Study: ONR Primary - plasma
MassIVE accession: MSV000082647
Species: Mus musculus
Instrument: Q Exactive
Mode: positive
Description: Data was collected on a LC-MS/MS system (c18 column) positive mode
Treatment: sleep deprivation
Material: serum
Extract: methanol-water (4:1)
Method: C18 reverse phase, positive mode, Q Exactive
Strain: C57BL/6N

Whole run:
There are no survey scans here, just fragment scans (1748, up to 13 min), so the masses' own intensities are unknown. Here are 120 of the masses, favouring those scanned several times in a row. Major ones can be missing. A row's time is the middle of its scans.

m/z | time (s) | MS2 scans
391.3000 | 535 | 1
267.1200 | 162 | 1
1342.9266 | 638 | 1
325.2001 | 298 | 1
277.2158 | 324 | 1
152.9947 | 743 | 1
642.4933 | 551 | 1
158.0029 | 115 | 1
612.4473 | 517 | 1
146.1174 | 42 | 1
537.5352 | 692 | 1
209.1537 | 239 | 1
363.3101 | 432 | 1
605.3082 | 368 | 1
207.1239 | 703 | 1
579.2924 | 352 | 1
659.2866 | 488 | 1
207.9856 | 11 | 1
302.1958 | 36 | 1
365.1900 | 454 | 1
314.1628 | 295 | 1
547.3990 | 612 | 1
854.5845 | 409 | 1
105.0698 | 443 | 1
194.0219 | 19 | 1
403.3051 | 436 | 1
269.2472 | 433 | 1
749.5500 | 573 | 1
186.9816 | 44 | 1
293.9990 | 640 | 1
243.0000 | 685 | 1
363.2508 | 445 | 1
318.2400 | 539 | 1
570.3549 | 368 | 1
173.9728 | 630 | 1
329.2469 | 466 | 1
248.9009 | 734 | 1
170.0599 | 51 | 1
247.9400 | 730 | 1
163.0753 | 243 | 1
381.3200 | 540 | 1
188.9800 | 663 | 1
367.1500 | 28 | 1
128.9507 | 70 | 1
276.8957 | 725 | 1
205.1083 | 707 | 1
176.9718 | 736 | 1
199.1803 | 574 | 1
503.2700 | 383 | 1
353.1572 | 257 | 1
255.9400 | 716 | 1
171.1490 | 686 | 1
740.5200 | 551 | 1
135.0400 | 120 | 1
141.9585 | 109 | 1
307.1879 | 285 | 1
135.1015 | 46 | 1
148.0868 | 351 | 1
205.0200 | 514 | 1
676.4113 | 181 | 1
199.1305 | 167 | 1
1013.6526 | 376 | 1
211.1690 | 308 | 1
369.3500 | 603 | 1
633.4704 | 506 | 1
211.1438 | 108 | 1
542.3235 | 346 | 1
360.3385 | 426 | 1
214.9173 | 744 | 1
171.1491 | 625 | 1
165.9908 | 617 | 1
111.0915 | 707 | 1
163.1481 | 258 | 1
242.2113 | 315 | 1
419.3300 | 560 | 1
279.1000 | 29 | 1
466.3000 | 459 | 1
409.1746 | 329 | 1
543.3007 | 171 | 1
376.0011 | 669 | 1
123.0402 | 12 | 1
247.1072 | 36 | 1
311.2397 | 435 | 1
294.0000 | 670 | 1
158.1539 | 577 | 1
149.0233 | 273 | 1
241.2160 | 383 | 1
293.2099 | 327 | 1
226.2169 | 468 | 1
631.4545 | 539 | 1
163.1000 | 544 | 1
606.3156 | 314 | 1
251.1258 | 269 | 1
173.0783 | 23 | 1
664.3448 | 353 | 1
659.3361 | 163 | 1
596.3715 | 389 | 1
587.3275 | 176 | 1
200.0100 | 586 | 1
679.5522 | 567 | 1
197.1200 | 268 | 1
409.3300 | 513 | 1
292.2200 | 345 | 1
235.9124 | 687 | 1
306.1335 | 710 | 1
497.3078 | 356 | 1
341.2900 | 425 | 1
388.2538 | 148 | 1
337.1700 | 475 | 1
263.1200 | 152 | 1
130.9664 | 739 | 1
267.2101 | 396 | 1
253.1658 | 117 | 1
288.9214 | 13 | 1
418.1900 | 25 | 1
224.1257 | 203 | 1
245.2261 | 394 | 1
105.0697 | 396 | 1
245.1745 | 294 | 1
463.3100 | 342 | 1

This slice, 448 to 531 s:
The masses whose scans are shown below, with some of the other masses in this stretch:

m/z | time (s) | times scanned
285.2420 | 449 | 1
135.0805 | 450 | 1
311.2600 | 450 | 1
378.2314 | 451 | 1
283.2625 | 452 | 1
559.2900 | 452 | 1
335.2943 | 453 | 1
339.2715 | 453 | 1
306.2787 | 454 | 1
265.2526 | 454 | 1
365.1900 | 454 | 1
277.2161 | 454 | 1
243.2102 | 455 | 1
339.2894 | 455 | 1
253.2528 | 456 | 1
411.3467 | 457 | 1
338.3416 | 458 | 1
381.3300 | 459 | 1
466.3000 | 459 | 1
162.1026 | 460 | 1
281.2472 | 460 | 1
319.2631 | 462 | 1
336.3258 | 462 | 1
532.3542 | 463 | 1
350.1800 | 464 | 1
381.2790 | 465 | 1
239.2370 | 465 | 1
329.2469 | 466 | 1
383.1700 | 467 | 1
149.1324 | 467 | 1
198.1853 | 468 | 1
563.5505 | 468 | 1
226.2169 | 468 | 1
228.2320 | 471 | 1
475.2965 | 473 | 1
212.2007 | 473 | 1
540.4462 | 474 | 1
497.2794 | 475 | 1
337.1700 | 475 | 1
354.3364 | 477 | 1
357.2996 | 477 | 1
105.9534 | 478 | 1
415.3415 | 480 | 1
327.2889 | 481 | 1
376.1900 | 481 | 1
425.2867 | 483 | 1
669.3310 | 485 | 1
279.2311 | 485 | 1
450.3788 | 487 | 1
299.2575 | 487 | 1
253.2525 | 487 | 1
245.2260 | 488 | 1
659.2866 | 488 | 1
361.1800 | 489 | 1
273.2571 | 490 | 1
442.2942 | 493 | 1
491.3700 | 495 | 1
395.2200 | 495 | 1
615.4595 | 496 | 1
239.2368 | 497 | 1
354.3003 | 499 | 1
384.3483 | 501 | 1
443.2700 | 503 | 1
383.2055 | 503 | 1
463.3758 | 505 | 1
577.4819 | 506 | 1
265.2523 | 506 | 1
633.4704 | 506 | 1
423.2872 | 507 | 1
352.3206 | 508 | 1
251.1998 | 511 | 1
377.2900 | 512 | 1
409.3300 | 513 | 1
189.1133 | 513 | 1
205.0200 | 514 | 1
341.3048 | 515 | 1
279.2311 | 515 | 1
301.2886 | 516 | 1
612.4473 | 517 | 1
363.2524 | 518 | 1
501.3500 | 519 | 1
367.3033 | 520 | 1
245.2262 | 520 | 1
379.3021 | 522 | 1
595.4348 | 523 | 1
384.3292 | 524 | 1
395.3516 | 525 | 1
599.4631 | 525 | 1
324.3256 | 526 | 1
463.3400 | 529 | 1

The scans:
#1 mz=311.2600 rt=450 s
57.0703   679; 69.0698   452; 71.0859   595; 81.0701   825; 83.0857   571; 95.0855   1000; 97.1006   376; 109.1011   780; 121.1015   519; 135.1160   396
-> Low-mass fragments fit 121.1015 C9H13+, 109.1011 C8H13+, 97.1006 C7H13+, 95.0855 C7H11+, 83.0857 C6H11+, 81.0701 C6H9+, 71.0859 C5H11+, 69.0698 C5H9+, 57.0703 C4H9+. Formula: undetermined. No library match.

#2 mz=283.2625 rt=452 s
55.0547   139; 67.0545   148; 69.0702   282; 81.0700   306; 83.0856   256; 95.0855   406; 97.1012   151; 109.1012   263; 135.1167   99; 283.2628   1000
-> Ion C18H35O2+, likely [M+H]+ of C18H34O2; structure open. Confidence 0.82.
Assigned peaks:
- 283.2628 = precursor
- 135.1167 = C10H15+
- 109.1012 = C8H13+ (loss of C10H22O2)
- 97.1012 = C7H13+ (loss of C11H22O2)
- 95.0855 = C7H11+ (loss of C11H24O2)
- 83.0856 = C6H11+
- 81.0700 = C6H9+
- 69.0702 = C5H9+
- 67.0545 = C5H7+
- 55.0547 = C4H7+

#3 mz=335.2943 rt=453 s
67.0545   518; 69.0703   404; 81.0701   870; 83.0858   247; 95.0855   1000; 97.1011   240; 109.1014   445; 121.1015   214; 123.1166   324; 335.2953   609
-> Composition C22H39O2+; not identified further. Confidence 1.00.
Assigned peaks:
- 335.2953 = precursor
- 123.1166 = C9H15+
- 121.1015 = C9H13+
- 109.1014 = C8H13+
- 97.1011 = C7H13+
- 95.0855 = C7H11+
- 83.0858 = C6H11+
- 81.0701 = C6H9+
- 69.0703 = C5H9+
- 67.0545 = C5H7+

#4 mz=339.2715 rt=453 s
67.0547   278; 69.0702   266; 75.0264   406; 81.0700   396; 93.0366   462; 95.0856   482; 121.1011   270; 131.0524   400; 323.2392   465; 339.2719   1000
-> Formula only (level 4): ion C21H39OS+; adduct uncertain.
Assigned peaks:
- 339.2719 = precursor
- 323.2392 = C20H35OS+ (loss of CH4)
- 131.0524 = C6H11OS+
- 121.1011 = C9H13+
- 95.0856 = C7H11+
- 93.0366 = C3H9OS+
- 81.0700 = C6H9+
- 75.0264 = C3H7S+
- 69.0702 = C5H9+
- 67.0547 = C5H7+

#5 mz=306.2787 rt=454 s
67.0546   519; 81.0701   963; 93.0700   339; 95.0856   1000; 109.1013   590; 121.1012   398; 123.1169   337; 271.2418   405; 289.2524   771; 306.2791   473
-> Composition C20H36NO+; not identified further. Confidence 0.99.
Assigned peaks:
- 306.2791 = precursor
- 289.2524 = C20H33O+ (loss of NH3)
- 271.2418 = C20H31+ (loss of H2O + NH3)
- 123.1169 = C9H15+ (loss of C11H21NO)
- 121.1012 = C9H13+ (loss of C11H23NO)
- 109.1013 = C8H13+ (loss of C12H23NO)
- 95.0856 = C7H11+
- 93.0700 = C7H9+
- 81.0701 = C6H9+
- 67.0546 = C5H7+

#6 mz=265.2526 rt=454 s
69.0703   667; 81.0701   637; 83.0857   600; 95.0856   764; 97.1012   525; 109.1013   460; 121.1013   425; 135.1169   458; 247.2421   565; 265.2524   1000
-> Elutes with scan 2, and the two masses fit one molecule, C18H34O2, as [M+H]+ there and [M+H-H2O]+ here. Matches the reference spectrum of FA 18:1: C18H34O2, ion [M+H-H2O]+.
Assigned peaks:
- 265.2524 = precursor
- 247.2421 = C18H31+ (loss of H2O)
- 135.1169 = C10H15+ (loss of C8H18O)
- 121.1013 = C9H13+ (loss of C9H20O)
- 109.1013 = C8H13+ (loss of C10H20O)
- 97.1012 = C7H13+ (loss of C11H20O)
- 95.0856 = C7H11+ (loss of C11H22O)
- 83.0857 = C6H11+ (loss of C12H22O)
- 81.0701 = C6H9+ (loss of C12H24O)
- 69.0703 = C5H9+ (loss of C13H24O)

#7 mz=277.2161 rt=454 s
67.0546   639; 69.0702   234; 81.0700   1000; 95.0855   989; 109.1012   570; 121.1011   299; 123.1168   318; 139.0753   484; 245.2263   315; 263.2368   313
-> Composition C18H29O2+; not identified further. Confidence 1.00.
Assigned peaks:
- 139.0753 = C8H11O2+ (loss of C10H18)
- 123.1168 = C9H15+ (loss of C9H14O2)
- 121.1011 = C9H13+ (loss of C9H16O2)
- 109.1012 = C8H13+ (loss of C10H16O2)
- 95.0855 = C7H11+ (loss of C11H18O2)
- 81.0700 = C6H9+ (loss of C12H20O2)
- 69.0702 = C5H9+
- 67.0546 = C5H7+

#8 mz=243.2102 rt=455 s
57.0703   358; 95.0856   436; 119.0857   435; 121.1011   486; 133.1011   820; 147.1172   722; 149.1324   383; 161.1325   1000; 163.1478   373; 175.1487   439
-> Composition C18H27+; not identified further. Confidence 0.93.
Assigned peaks:
- 175.1487 = C13H19+ (loss of C5H8)
- 163.1478 = C12H19+ (loss of C6H8)
- 161.1325 = C12H17+ (loss of C6H10)
- 149.1324 = C11H17+ (loss of C7H10)
- 147.1172 = C11H15+ (loss of C7H12)
- 133.1011 = C10H13+ (loss of C8H14)
- 121.1011 = C9H13+ (loss of C9H14)
- 119.0857 = C9H11+ (loss of C9H16)
- 95.0856 = C7H11+ (loss of C11H16)
- 57.0703 = C4H9+ (loss of C14H18)

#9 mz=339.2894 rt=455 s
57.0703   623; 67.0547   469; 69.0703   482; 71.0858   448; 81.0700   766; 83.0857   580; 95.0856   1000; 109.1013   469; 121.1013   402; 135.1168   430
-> Ion C21H39O3+, likely [M+H-H2O]+ of C21H40O4; structure open. Confidence 0.95.
Assigned peaks:
- 135.1168 = C10H15+
- 121.1013 = C9H13+
- 109.1013 = C8H13+
- 95.0856 = C7H11+
- 83.0857 = C6H11+
- 81.0700 = C6H9+
- 71.0858 = C5H11+
- 69.0703 = C5H9+
- 67.0547 = C5H7+
- 57.0703 = C4H9+

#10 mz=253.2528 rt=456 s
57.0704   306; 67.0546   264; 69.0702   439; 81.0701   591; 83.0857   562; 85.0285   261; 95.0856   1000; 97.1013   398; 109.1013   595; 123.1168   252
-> Composition C17H33O+; not identified further. Confidence 1.00.
Assigned peaks:
- 123.1168 = C9H15+ (loss of C8H18O)
- 109.1013 = C8H13+ (loss of C9H20O)
- 97.1013 = C7H13+ (loss of C10H20O)
- 95.0856 = C7H11+ (loss of C10H22O)
- 83.0857 = C6H11+ (loss of C11H22O)
- 81.0701 = C6H9+ (loss of C11H24O)
- 69.0702 = C5H9+ (loss of C12H24O)
- 67.0546 = C5H7+ (loss of C12H26O)
- 57.0704 = C4H9+ (loss of C13H24O)

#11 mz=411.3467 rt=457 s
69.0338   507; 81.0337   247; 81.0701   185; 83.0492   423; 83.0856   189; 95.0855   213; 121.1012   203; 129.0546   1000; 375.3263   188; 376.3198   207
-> Composition C25H47O4+; not identified further. Confidence 0.98.
Assigned peaks:
- 375.3263 = C25H43O2+ (loss of 2 H2O)
- 129.0546 = C6H9O3+
- 121.1012 = C9H13+
- 95.0855 = C7H11+
- 83.0856 = C6H11+
- 83.0492 = C5H7O+
- 81.0701 = C6H9+
- 81.0337 = C5H5O+
- 69.0338 = C4H5O+

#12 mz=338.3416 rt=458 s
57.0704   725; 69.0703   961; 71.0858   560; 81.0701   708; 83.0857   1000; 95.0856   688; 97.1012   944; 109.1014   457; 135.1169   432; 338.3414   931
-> C22H43NO, seen as [M+H]+: FA 22:1 amide. Double-bond position and branching are not determined.
Assigned peaks:
- 338.3414 = precursor
- 135.1169 = C10H15+
- 109.1014 = C8H13+
- 97.1012 = C7H13+
- 95.0856 = C7H11+
- 83.0857 = C6H11+
- 81.0701 = C6H9+
- 71.0858 = C5H11+
- 69.0703 = C5H9+
- 57.0704 = C4H9+

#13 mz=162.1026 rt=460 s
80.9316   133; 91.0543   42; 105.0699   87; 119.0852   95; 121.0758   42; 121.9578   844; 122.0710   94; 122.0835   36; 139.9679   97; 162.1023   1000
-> Ion formula probably C9H12N3+. This spectrum alone may not be enough to confirm it.

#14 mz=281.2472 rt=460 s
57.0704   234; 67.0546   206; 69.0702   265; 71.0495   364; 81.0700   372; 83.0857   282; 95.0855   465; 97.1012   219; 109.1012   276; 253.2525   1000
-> Composition C18H33O2+; not identified further. Confidence 1.00.
Assigned peaks:
- 253.2525 = C17H33O+ (loss of CO)
- 109.1012 = C8H13+ (loss of C10H20O2)
- 97.1012 = C7H13+ (loss of C11H20O2)
- 95.0855 = C7H11+ (loss of C11H22O2)
- 83.0857 = C6H11+ (loss of C12H22O2)
- 81.0700 = C6H9+
- 71.0495 = C4H7O+
- 69.0702 = C5H9+
- 67.0546 = C5H7+
- 57.0704 = C4H9+

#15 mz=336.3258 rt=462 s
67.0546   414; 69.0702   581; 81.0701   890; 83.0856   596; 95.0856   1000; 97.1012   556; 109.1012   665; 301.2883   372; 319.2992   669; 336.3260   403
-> Composition C22H42NO+; not identified further. Confidence 0.99.
Assigned peaks:
- 336.3260 = precursor
- 319.2992 = C22H39O+ (loss of NH3)
- 301.2883 = C22H37+ (loss of H2O + NH3)
- 109.1012 = C8H13+
- 97.1012 = C7H13+
- 95.0856 = C7H11+
- 83.0856 = C6H11+
- 81.0701 = C6H9+
- 69.0702 = C5H9+
- 67.0546 = C5H7+

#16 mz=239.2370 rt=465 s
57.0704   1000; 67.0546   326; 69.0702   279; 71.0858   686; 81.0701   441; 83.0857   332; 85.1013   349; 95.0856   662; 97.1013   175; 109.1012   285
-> Composition C16H31O+; not identified further. Confidence 1.00.
Assigned peaks:
- 109.1012 = C8H13+ (loss of C8H18O)
- 97.1013 = C7H13+ (loss of C9H18O)
- 95.0856 = C7H11+ (loss of C9H20O)
- 85.1013 = C6H13+ (loss of C10H18O)
- 83.0857 = C6H11+ (loss of C10H20O)
- 81.0701 = C6H9+ (loss of C10H22O)
- 71.0858 = C5H11+ (loss of C11H20O)
- 69.0702 = C5H9+ (loss of C11H22O)
- 67.0546 = C5H7+ (loss of C11H24O)
- 57.0704 = C4H9+ (loss of C12H22O)

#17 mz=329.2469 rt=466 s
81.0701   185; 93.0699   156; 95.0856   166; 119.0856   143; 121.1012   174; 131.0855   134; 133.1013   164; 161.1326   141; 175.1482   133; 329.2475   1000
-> Composition C22H33O2+; not identified further. Confidence 1.00.
Assigned peaks:
- 329.2475 = precursor
- 175.1482 = C13H19+ (loss of C9H14O2)
- 161.1326 = C12H17+ (loss of C10H16O2)
- 133.1013 = C10H13+ (loss of C12H20O2)
- 131.0855 = C10H11+ (loss of C12H22O2)
- 121.1012 = C9H13+
- 119.0856 = C9H11+
- 95.0856 = C7H11+
- 93.0699 = C7H9+
- 81.0701 = C6H9+

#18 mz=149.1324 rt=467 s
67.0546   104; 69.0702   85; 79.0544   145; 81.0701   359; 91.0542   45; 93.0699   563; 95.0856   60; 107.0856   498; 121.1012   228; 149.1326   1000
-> Composition C11H17+; not identified further. Confidence 1.00.
Assigned peaks:
- 149.1326 = precursor
- 121.1012 = C9H13+ (loss of C2H4)
- 107.0856 = C8H11+ (loss of C3H6)
- 95.0856 = C7H11+ (loss of C4H6)
- 93.0699 = C7H9+ (loss of C4H8)
- 91.0542 = C7H7+ (loss of C4H10)
- 81.0701 = C6H9+ (loss of C5H8)
- 79.0544 = C6H7+ (loss of C5H10)
- 69.0702 = C5H9+ (loss of C6H8)
- 67.0546 = C5H7+ (loss of C6H10)

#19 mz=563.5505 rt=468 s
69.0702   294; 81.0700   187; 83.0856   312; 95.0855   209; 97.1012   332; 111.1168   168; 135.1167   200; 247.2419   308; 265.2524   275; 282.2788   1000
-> Composition C36H71N2O2+; not identified further. Confidence 1.00.
Assigned peaks:
- 282.2788 = C18H36NO+
- 265.2524 = C18H33O+
- 247.2419 = C18H31+
- 135.1167 = C10H15+
- 111.1168 = C8H15+
- 97.1012 = C7H13+
- 95.0855 = C7H11+
- 83.0856 = C6H11+
- 81.0700 = C6H9+
- 69.0702 = C5H9+

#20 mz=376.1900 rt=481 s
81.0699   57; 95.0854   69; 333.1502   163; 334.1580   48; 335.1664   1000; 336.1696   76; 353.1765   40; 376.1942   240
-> Low-mass fragments fit 95.0854 C7H11+, 81.0699 C6H9+. Formula: undetermined. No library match.

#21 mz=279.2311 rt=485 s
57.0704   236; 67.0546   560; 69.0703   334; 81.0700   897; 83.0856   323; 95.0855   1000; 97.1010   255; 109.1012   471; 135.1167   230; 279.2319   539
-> Composition C18H31O2+; not identified further. Confidence 1.00.
Assigned peaks:
- 279.2319 = precursor
- 135.1167 = C10H15+ (loss of C8H16O2)
- 109.1012 = C8H13+ (loss of C10H18O2)
- 97.1010 = C7H13+ (loss of C11H18O2)
- 95.0855 = C7H11+ (loss of C11H20O2)
- 83.0856 = C6H11+ (loss of C12H20O2)
- 81.0700 = C6H9+ (loss of C12H22O2)
- 69.0703 = C5H9+
- 67.0546 = C5H7+
- 57.0704 = C4H9+

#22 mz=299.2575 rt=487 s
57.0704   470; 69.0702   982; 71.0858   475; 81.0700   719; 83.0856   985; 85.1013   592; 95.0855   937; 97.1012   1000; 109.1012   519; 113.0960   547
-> Composition C18H35O3+; not identified further. Confidence 1.00.
Assigned peaks:
- 113.0960 = C7H13O+ (loss of C11H22O2)
- 109.1012 = C8H13+ (loss of C10H22O3)
- 97.1012 = C7H13+
- 95.0855 = C7H11+
- 85.1013 = C6H13+
- 83.0856 = C6H11+
- 81.0700 = C6H9+
- 71.0858 = C5H11+
- 69.0702 = C5H9+
- 57.0704 = C4H9+

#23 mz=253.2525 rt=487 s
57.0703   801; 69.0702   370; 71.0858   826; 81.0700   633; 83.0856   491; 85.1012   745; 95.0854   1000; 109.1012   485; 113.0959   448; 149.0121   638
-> Composition C17H33O+; not identified further. Confidence 1.00.
Assigned peaks:
- 113.0959 = C7H13O+ (loss of C10H20)
- 109.1012 = C8H13+ (loss of C9H20O)
- 95.0854 = C7H11+ (loss of C10H22O)
- 85.1012 = C6H13+ (loss of C11H20O)
- 83.0856 = C6H11+ (loss of C11H22O)
- 81.0700 = C6H9+ (loss of C11H24O)
- 71.0858 = C5H11+ (loss of C12H22O)
- 69.0702 = C5H9+ (loss of C12H24O)
- 57.0703 = C4H9+ (loss of C13H24O)

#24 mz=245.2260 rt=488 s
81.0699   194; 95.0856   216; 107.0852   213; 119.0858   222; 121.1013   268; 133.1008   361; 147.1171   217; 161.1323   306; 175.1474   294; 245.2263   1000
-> Composition C18H29+; not identified further. Confidence 1.00.
Candidates for C18H30O [M+H-H2O]+, with the chance of each:
- 44% octadeca-7,9,12,15-tetraen-6-ol, CCC=CCC=CCC=CC=CC(O)CCCCC
- 6% octadeca-3,6,10,12-tetraen-9-ol, CCC=CCC=CCC(O)C=CC=CCCCCC
- 4% octadeca-4,6,9,12-tetraen-3-ol, CCCCCC=CCC=CCC=CC=CC(O)CC
- 46% none of these
Assigned peaks:
- 245.2263 = precursor
- 175.1474 = C13H19+ (loss of C5H10)
- 161.1323 = C12H17+ (loss of C6H12)
- 147.1171 = C11H15+ (loss of C7H14)
- 133.1008 = C10H13+ (loss of C8H16)
- 121.1013 = C9H13+ (loss of C9H16)
- 119.0858 = C9H11+ (loss of C9H18)
- 107.0852 = C8H11+ (loss of C10H18)
- 95.0856 = C7H11+ (loss of C11H18)
- 81.0699 = C6H9+ (loss of C12H20)

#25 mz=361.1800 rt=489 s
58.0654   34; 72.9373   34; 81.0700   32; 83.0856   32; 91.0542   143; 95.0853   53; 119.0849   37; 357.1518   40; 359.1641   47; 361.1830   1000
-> Low-mass fragments fit 119.0849 C9H11+, 95.0853 C7H11+, 91.0542 C7H7+, 83.0856 C6H11+, 81.0700 C6H9+, 58.0654 C3H8N+. Formula: undetermined. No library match.

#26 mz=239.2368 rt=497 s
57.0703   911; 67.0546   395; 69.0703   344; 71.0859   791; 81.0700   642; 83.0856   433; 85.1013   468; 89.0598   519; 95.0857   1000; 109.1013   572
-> Composition C16H31O+; not identified further. Confidence 1.00.
Assigned peaks:
- 109.1013 = C8H13+ (loss of C8H18O)
- 95.0857 = C7H11+ (loss of C9H20O)
- 85.1013 = C6H13+ (loss of C10H18O)
- 83.0856 = C6H11+ (loss of C10H20O)
- 81.0700 = C6H9+ (loss of C10H22O)
- 71.0859 = C5H11+ (loss of C11H20O)
- 69.0703 = C5H9+ (loss of C11H22O)
- 67.0546 = C5H7+ (loss of C11H24O)
- 57.0703 = C4H9+ (loss of C12H22O)

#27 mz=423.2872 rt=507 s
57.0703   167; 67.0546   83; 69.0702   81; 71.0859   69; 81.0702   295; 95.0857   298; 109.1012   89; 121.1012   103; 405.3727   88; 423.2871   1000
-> Low-mass fragments fit 121.1012 C9H13+, 109.1012 C8H13+, 95.0857 C7H11+, 81.0702 C6H9+, 71.0859 C5H11+, 69.0702 C5H9+, 67.0546 C5H7+, 57.0703 C4H9+. Formula candidates: C21H44O6P+ 0.47. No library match.

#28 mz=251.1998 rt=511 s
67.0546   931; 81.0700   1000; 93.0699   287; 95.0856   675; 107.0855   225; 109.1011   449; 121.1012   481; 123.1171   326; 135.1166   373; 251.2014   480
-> Composition C16H27O2+; not identified further. Confidence 1.00. Class: Fatty Acyls.
Assigned peaks:
- 251.2014 = precursor
- 135.1166 = C10H15+ (loss of C6H12O2)
- 123.1171 = C9H15+ (loss of C7H12O2)
- 121.1012 = C9H13+ (loss of C7H14O2)
- 109.1011 = C8H13+ (loss of C8H14O2)
- 107.0855 = C8H11+ (loss of C8H16O2)
- 95.0856 = C7H11+ (loss of C9H16O2)
- 93.0699 = C7H9+ (loss of C9H18O2)
- 81.0700 = C6H9+ (loss of C10H18O2)
- 67.0546 = C5H7+ (loss of C11H20O2)

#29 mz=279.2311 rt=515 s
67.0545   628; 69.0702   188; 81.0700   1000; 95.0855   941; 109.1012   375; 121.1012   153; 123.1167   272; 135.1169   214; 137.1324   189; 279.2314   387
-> Composition C18H31O2+; not identified further. Confidence 1.00.
Assigned peaks:
- 279.2314 = precursor
- 137.1324 = C10H17+ (loss of C8H14O2)
- 135.1169 = C10H15+ (loss of C8H16O2)
- 123.1167 = C9H15+ (loss of C9H16O2)
- 121.1012 = C9H13+ (loss of C9H18O2)
- 109.1012 = C8H13+ (loss of C10H18O2)
- 95.0855 = C7H11+ (loss of C11H20O2)
- 81.0700 = C6H9+ (loss of C12H22O2)
- 69.0702 = C5H9+
- 67.0545 = C5H7+

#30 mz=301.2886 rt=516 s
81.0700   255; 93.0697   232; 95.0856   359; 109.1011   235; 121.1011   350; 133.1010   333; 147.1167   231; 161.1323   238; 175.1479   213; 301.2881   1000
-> Composition C22H37+; not identified further. Confidence 0.97.
Assigned peaks:
- 301.2881 = precursor
- 175.1479 = C13H19+ (loss of C9H18)
- 161.1323 = C12H17+ (loss of C10H20)
- 147.1167 = C11H15+ (loss of C11H22)
- 133.1010 = C10H13+ (loss of C12H24)
- 121.1011 = C9H13+ (loss of C13H24)
- 109.1011 = C8H13+ (loss of C14H24)
- 95.0856 = C7H11+
- 93.0697 = C7H9+
- 81.0700 = C6H9+

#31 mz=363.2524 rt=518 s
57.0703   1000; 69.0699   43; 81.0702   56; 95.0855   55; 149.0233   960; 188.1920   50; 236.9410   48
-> Composition C22H35O4+; not identified further. Confidence 1.00. Class: Benzene and substituted derivatives.
Assigned peaks:
- 149.0233 = C8H5O3+
- 95.0855 = C7H11+
- 81.0702 = C6H9+
- 69.0699 = C5H9+
- 57.0703 = C4H9+

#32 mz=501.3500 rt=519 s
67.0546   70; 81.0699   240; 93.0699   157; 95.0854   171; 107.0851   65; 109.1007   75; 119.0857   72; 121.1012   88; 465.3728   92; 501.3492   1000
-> Precursor loses HCl to 465.3728. Low-mass fragments fit 121.1012 C9H13+, 119.0857 C9H11+, 109.1007 C8H13+, 107.0851 C8H11+, 95.0854 C7H11+, 93.0699 C7H9+, 81.0699 C6H9+, 67.0546 C5H7+. Formula candidates: C24H50N2NaO7+ 0.08; C38H45+ 0.08. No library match.

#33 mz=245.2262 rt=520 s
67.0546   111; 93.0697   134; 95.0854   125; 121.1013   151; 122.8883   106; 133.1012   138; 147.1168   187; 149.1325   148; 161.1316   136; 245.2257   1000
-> Composition C18H29+; not identified further. Confidence 0.96.
Assigned peaks:
- 245.2257 = precursor
- 161.1316 = C12H17+ (loss of C6H12)
- 149.1325 = C11H17+ (loss of C7H12)
- 147.1168 = C11H15+ (loss of C7H14)
- 133.1012 = C10H13+ (loss of C8H16)
- 121.1013 = C9H13+ (loss of C9H16)
- 95.0854 = C7H11+ (loss of C11H18)
- 93.0697 = C7H9+ (loss of C11H20)
- 67.0546 = C5H7+ (loss of C13H22)

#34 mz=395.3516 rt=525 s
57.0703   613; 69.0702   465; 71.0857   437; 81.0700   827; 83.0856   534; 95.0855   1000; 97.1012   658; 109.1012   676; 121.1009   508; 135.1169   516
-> Composition C25H47O3+; not identified further. Confidence 1.00. Class: Fatty Acyls.
Assigned peaks:
- 135.1169 = C10H15+
- 121.1009 = C9H13+
- 109.1012 = C8H13+
- 97.1012 = C7H13+
- 95.0855 = C7H11+
- 83.0856 = C6H11+
- 81.0700 = C6H9+
- 71.0857 = C5H11+
- 69.0702 = C5H9+
- 57.0703 = C4H9+

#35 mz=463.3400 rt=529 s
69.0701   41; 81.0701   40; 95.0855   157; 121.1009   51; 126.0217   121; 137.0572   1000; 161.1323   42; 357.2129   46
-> Low-mass fragments fit 121.1009 C9H13+, 95.0855 C7H11+. Formula: undetermined. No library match.

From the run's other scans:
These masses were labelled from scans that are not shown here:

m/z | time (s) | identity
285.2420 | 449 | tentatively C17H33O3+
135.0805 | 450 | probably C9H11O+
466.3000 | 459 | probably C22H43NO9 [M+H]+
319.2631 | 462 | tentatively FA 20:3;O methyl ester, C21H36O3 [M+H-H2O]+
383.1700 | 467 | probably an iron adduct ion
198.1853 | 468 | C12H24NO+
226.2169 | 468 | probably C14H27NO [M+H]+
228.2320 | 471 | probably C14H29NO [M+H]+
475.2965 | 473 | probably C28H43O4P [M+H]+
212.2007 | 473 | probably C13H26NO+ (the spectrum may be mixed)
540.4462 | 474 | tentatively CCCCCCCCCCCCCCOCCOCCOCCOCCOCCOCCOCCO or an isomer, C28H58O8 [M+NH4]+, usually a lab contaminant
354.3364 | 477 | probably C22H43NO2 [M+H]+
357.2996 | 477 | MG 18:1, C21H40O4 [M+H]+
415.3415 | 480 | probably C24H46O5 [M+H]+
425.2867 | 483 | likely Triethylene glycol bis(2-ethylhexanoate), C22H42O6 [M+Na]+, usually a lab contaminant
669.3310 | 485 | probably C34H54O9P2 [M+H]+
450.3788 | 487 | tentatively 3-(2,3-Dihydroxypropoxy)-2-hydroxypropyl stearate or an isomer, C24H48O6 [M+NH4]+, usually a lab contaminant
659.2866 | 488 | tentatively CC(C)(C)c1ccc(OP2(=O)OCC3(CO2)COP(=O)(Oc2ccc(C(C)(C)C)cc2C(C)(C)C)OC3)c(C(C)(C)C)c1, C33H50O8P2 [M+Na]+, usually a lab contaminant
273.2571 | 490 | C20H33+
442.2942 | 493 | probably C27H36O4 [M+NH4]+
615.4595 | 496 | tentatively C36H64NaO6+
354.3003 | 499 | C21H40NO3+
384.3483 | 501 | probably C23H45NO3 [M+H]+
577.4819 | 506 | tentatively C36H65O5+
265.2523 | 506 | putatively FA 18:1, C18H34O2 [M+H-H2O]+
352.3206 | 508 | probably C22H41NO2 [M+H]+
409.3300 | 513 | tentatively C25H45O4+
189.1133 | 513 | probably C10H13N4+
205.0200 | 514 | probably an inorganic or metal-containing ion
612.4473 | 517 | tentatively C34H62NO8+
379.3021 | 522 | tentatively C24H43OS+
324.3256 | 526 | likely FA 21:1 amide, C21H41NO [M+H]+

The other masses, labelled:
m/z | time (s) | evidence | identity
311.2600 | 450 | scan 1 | unknown
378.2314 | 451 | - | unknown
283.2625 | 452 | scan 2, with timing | probably [M+H]+ of the molecule that gives 265.2526 (putatively FA 18:1)
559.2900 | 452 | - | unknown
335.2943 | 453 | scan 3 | C22H39O2+
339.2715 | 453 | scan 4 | C21H39OS+
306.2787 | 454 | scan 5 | C20H36NO+
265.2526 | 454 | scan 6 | putatively FA 18:1, C18H34O2 [M+H-H2O]+
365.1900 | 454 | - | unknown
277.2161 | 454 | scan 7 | C18H29O2+
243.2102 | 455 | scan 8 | C18H27+
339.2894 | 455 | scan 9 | probably C21H40O4 [M+H-H2O]+
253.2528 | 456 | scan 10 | C17H33O+
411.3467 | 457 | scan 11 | C25H47O4+
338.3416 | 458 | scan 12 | putatively FA 22:1 amide, C22H43NO [M+H]+, usually a lab contaminant
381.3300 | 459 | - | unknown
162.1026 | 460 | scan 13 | tentatively C9H12N3+
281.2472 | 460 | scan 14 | C18H33O2+
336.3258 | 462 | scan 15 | C22H42NO+
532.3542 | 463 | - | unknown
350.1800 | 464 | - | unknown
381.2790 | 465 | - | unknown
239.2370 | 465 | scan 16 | C16H31O+
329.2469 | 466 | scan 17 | C22H33O2+
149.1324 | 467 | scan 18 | C11H17+
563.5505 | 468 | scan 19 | C36H71N2O2+
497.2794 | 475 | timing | probably [M+Na]+ of the molecule that gives 475.2965 (C28H43O4P)
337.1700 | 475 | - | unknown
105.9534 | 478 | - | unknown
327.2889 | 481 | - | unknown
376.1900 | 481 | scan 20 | unknown
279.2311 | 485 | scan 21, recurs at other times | C18H31O2+ (perhaps background, or a peak's tail)
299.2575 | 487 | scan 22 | C18H35O3+
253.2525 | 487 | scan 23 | C17H33O+
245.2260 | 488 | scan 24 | C18H29+
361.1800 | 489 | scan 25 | unknown
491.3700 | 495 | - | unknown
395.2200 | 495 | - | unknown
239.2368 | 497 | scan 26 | C16H31O+
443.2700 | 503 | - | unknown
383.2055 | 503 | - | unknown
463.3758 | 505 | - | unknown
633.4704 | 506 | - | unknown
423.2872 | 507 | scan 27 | unknown
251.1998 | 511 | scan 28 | C16H27O2+
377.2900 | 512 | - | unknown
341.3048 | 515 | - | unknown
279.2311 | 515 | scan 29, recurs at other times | C18H31O2+ (perhaps background, or a peak's tail)
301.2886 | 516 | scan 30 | C22H37+
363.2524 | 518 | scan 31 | C22H35O4+
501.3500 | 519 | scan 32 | unknown
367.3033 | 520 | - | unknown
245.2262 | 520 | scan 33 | C18H29+
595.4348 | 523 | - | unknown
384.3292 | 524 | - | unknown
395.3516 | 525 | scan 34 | C25H47O3+
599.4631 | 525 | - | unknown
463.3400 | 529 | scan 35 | unknown

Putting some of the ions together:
- At 454 s, 2 masses probably come from one molecule, putatively FA 18:1 (C18H34O2): 265.2526 [M+H-H2O]+ and 283.2625 [M+H]+.
- At 473 s, 2 masses probably come from one molecule, C28H43O4P: 475.2965 [M+H]+ and 497.2794 [M+Na]+.